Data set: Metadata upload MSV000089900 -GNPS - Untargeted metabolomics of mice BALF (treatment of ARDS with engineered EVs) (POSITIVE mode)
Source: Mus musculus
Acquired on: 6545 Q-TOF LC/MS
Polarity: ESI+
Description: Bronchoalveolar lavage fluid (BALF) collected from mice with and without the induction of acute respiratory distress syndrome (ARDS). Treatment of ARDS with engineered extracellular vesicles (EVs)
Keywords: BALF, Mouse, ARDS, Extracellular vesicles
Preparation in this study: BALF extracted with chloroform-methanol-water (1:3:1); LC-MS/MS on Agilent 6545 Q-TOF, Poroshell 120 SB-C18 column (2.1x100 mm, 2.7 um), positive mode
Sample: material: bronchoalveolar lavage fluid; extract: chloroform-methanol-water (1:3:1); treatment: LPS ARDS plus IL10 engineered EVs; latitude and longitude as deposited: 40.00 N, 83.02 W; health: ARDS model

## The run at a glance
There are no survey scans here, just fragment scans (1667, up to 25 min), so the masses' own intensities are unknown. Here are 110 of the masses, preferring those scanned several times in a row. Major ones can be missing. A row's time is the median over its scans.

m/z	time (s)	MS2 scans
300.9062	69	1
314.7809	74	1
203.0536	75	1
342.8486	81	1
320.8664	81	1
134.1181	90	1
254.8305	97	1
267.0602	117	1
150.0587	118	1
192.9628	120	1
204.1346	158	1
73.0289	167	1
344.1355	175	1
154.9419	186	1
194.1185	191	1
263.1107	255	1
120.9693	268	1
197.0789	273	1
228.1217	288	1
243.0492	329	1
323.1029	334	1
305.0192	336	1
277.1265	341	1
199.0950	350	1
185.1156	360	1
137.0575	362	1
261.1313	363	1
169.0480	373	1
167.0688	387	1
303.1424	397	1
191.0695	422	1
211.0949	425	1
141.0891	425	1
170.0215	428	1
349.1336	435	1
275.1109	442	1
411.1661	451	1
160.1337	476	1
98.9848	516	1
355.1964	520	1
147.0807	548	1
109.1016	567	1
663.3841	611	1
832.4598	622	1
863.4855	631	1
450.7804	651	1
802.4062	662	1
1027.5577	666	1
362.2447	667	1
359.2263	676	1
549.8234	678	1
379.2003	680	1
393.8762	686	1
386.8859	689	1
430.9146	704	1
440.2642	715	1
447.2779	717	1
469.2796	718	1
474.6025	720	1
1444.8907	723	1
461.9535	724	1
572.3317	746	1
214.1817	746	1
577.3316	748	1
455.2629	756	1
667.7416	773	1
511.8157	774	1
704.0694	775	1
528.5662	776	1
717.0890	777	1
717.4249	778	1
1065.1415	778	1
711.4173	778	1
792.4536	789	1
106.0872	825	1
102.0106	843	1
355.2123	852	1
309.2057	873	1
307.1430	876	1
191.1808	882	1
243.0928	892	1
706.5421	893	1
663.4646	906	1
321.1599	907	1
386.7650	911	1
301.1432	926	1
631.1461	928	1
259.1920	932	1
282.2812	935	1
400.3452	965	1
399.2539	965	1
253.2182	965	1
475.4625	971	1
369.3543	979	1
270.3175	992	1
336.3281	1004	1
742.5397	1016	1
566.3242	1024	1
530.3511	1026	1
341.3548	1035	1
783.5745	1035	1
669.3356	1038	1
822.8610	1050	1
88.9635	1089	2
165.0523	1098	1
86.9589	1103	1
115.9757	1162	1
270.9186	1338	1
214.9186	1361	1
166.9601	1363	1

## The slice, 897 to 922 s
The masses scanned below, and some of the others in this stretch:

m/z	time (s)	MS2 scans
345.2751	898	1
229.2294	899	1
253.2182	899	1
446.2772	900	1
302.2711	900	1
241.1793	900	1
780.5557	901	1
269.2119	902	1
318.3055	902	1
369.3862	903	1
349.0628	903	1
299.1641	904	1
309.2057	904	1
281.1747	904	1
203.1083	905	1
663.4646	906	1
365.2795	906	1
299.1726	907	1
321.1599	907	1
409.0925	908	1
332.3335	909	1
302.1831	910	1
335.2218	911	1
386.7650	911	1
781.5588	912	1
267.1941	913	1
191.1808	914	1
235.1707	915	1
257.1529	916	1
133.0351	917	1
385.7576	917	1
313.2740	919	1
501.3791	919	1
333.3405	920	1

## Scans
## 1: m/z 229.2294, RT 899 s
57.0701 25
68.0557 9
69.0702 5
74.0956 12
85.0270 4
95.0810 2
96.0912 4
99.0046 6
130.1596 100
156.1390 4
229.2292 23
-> Ion C13H29N2O+, likely [M+H]+ of C13H28N2O; structure open. Estimated probability 0.96.
Chance of each structure for C13H28N2O [M+H]+: 1,1,3-tributylurea, CCCCNC(=O)N(CCCC)CCCC: 28%; none of these: 72%
Fragment ions: 229.2292 C13H29N2O+ precursor; 156.1390 C9H18NO+ (loss of C4H11N); 130.1596 C8H20N+ (loss of C5H9NO); 74.0956 C4H12N+; 69.0702 C5H9+; 57.0701 C4H9+

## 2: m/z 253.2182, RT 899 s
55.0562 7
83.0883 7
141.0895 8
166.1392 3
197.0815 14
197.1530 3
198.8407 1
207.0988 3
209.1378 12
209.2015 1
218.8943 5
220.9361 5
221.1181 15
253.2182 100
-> Tentative composition C16H29O2+. This scan alone may not settle the call.

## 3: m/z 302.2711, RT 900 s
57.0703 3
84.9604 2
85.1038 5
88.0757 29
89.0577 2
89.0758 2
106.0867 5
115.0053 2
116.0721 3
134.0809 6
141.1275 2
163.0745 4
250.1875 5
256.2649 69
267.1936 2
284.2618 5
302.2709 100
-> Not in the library, but it fragments like a known compound (CCCCCCCCCCCCNC(CO)C(=O)O) offset by +28.0313 = +C2H4. Likely C17H35NO3, observed as [M+H]+. The formula is firmer than the structure.
Fragment ions: 302.2709 C17H36NO3+ precursor; 284.2618 C17H34NO2+ (loss of H2O); 256.2649 C16H34NO+ (loss of CH2O2); 134.0809 C5H12NO3+; 116.0721 C5H10NO2+; 88.0757 C4H10NO+; 57.0703 C4H9+

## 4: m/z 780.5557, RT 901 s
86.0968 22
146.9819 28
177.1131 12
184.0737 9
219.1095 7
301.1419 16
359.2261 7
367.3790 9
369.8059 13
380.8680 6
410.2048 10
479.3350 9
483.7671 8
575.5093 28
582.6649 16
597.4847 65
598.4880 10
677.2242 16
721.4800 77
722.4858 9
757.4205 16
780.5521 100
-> Probably PC 34:2, C42H80NO8P, as [M+Na]+. Estimated probability 0.83.
Fragment ions: 780.5521 C42H80NNaO8P+ precursor; 721.4800 C39H71NaO8P+ (loss of C3H9N); 146.9819 C2H5NaO4P+; 86.0968 C5H12N+

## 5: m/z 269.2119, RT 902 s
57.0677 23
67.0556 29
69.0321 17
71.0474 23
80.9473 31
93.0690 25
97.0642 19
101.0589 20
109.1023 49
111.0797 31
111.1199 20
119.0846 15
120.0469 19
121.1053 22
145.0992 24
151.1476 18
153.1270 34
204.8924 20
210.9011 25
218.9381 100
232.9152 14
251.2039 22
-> Tentative composition C16H29O3+. Some main peaks are unassigned, so the spectrum may be mixed.

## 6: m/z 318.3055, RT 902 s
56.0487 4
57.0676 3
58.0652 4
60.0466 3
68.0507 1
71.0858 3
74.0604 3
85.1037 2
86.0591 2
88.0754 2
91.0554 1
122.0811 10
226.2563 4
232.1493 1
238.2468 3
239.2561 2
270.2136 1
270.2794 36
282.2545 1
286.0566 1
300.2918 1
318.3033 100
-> Unknown.

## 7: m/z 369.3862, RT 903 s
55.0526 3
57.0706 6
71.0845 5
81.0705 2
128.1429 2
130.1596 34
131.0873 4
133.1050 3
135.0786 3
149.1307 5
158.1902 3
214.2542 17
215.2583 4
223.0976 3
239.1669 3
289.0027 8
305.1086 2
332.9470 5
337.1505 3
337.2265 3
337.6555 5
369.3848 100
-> Tentative composition C23H49N2O+. Estimated probability 0.71.
Fragment ions: 369.3848 C23H49N2O+ precursor; 214.2542 C14H32N+; 158.1902 C10H24N+; 130.1596 C8H20N+; 128.1429 C8H18N+; 81.0705 C6H9+; 71.0845 C5H11+; 57.0706 C4H9+

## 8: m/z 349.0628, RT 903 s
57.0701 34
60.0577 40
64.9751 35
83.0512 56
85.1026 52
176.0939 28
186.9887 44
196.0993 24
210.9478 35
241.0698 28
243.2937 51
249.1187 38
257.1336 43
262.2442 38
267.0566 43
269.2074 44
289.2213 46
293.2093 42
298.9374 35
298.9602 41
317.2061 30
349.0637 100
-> No confident match or formula.

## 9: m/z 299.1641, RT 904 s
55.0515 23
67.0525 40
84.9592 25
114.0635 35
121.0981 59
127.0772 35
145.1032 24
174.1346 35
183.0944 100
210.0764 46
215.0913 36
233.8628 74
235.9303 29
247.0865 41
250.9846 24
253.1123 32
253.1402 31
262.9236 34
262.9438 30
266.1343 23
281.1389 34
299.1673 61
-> Not annotated.

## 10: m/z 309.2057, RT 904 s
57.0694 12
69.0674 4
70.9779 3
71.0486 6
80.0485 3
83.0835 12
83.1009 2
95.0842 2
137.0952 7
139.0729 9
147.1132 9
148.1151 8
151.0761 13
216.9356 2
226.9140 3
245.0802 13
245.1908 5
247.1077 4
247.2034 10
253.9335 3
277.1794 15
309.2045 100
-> Tentative composition C16H30NaO4+. The call may need more than this one scan. Estimated probability 0.76.
Fragment ions: 309.2045 C16H30NaO4+ precursor; 277.1794 C15H26NaO3+ (loss of CH4O); 247.2034 C15H28NaO+ (loss of CH2O3); 245.1908 C15H26NaO+ (loss of CH2O2 + H2O); 151.0761 C9H11O2+; 139.0729 C6H12NaO2+; 137.0952 C7H14NaO+; 71.0486 C4H7O+; 57.0694 C4H9+

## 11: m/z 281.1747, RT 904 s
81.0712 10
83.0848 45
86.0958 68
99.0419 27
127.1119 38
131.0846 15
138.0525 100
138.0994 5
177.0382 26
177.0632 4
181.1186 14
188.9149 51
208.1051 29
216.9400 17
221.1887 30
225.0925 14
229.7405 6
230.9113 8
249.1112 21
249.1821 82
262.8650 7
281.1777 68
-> Unassigned.

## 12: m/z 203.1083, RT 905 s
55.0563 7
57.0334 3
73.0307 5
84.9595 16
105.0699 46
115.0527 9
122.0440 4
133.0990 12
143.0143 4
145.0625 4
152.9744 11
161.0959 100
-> Ion C13H15O2+, likely [M+H]+ of C13H14O2; structure open. This scan alone may not settle the call. Estimated probability 0.80.
Chance of each structure for C13H14O2 [M+H]+: octadecanoyl-[ACP], C=C(C)C1Cc2cc(C(C)=O)ccc2O1: 15%; none of these: 85%
Fragment ions: 161.0959 C11H13O+ (loss of C2H2O); 105.0699 C8H9+ (loss of C5H6O2)

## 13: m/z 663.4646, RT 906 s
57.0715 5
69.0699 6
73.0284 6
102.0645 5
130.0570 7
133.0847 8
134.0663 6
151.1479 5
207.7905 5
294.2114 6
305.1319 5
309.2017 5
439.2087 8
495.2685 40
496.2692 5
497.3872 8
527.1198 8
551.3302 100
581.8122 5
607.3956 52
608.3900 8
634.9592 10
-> No confident match or formula.

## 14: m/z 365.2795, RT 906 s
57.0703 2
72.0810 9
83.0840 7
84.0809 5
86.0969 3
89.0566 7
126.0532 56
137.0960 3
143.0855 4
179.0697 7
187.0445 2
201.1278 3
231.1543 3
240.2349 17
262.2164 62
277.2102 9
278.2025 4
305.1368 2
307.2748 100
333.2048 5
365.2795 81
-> Lauramidopropyl betaine, CCCCCCCCCCCC(=O)NCCC[N+](C)(C)CC(=O)[O-] or a close isomer (C19H38N2O3, [M+Na]+). Estimated probability 0.91. Likely class: Carboxylic acids and derivatives.
Fragment ions: 365.2795 C19H38N2NaO3+ precursor; 240.2349 C15H30NO+; 143.0855 C11H11+; 126.0532 C4H9NNaO2+; 84.0809 C5H10N+; 72.0810 C4H10N+

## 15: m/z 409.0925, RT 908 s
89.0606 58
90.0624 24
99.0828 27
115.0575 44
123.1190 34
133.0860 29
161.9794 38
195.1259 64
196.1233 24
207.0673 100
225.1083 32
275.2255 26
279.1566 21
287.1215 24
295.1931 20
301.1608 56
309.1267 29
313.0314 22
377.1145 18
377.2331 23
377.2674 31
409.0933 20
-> No annotation.

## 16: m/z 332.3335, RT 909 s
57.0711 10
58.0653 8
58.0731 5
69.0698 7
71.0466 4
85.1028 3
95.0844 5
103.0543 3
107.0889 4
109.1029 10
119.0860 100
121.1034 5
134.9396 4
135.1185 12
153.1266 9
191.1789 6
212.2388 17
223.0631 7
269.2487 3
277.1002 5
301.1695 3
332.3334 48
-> Tentative composition C23H42N+. Estimated probability 0.89.
Fragment ions: 332.3334 C23H42N+ precursor; 212.2388 C14H30N+; 191.1789 C14H23+; 135.1185 C10H15+; 119.0860 C9H11+; 109.1029 C8H13+; 69.0698 C5H9+; 58.0653 C3H8N+; 57.0711 C4H9+

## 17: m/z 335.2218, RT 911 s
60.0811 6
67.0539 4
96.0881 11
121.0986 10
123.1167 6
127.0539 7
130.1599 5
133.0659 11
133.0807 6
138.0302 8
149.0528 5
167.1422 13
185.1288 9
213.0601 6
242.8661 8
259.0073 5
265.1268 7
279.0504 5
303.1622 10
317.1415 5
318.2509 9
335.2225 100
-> Unknown.

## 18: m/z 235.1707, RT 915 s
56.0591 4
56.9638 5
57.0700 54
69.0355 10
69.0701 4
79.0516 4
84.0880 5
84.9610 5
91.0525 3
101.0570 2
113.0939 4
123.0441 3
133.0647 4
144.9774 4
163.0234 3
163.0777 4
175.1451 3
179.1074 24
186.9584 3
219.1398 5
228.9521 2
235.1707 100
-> Ion C15H23O2+, likely [M+H]+ of C15H22O2; structure open. Estimated probability 0.87.
Chance of each structure for C15H22O2 [M+H]+: Petasol, C=C(C)C1CC2(C)C(=CC1=O)CCC(O)C2C: 40%; 3,5-Ditert-butyl-4-hydroxybenzaldehyde, CC(C)(C)c1cc(C=O)cc(C(C)(C)C)c1O: 26%; 3,5-Di-tert-butylsalicylaldehyde, CC(C)(C)c1cc(C=O)c(O)c(C(C)(C)C)c1: 5%; none of these: 29%
Fragment ions: 235.1707 C15H23O2+ precursor; 219.1398 C14H19O2+ (loss of CH4); 179.1074 C11H15O2+ (loss of C4H8); 133.0647 C9H9O+; 123.0441 C7H7O2+; 69.0701 C5H9+; 57.0700 C4H9+

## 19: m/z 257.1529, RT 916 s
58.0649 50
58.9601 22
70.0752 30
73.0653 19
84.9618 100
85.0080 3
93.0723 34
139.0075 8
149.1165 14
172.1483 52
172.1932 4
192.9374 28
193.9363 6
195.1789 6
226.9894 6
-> Appears at about the same time as scan 18, and together they fit one molecule, C15H22O2, as [M+H]+ there and [M+Na]+ here. So this ion is probably C15H22NaO2+.

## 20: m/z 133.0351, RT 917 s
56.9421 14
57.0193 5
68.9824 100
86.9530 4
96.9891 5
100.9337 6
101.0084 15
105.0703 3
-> Probably not a sample metabolite as such: magnesium adduct ion, MgC3H9O4+. Estimated probability 0.74.

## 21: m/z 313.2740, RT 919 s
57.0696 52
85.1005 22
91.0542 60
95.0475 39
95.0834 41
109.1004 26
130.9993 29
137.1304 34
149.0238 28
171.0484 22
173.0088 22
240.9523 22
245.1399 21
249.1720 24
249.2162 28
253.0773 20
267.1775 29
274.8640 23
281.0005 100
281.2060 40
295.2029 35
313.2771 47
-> Tentative composition C19H37O3+. This scan alone may not settle the call. Some main peaks are unassigned, so the spectrum may be mixed.

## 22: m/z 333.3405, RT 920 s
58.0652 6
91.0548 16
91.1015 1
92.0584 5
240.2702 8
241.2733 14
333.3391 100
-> Unassigned.

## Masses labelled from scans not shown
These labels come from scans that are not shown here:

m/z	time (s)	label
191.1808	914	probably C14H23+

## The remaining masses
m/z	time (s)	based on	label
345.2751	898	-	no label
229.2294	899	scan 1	probably C13H28N2O [M+H]+
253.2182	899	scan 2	tentatively C16H29O2+
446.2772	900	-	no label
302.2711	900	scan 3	probably C17H35NO3 [M+H]+
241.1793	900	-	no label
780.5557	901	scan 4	likely PC 34:2, C42H80NO8P [M+Na]+
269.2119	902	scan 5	tentatively C16H29O3+ (the spectrum may be mixed)
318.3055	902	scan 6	no label
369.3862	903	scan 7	tentatively C23H49N2O+
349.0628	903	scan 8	no label
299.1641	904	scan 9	no label
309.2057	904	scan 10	tentatively C16H30NaO4+
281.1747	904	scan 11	no label
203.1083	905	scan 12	probably C13H14O2 [M+H]+
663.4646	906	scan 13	no label
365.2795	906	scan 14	Lauramidopropyl betaine or an isomer, C19H38N2O3 [M+Na]+, usually a lab contaminant
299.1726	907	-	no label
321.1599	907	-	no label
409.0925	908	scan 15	no label
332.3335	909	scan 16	tentatively C23H42N+
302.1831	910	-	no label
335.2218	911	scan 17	no label
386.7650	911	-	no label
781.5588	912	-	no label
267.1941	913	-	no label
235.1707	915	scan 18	probably C15H22O2 [M+H]+
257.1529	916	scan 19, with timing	probably [M+Na]+ of the molecule that gives 235.1707 (C15H22O2)
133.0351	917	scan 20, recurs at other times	probably a magnesium adduct ion (perhaps background, or a peak's tail)
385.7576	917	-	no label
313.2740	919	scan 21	tentatively C19H37O3+ (the spectrum may be mixed)
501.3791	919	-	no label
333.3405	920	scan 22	no label

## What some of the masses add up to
- At 915 s, 2 masses probably come from one molecule, C15H22O2: 235.1707 [M+H]+ and 257.1529 [M+Na]+.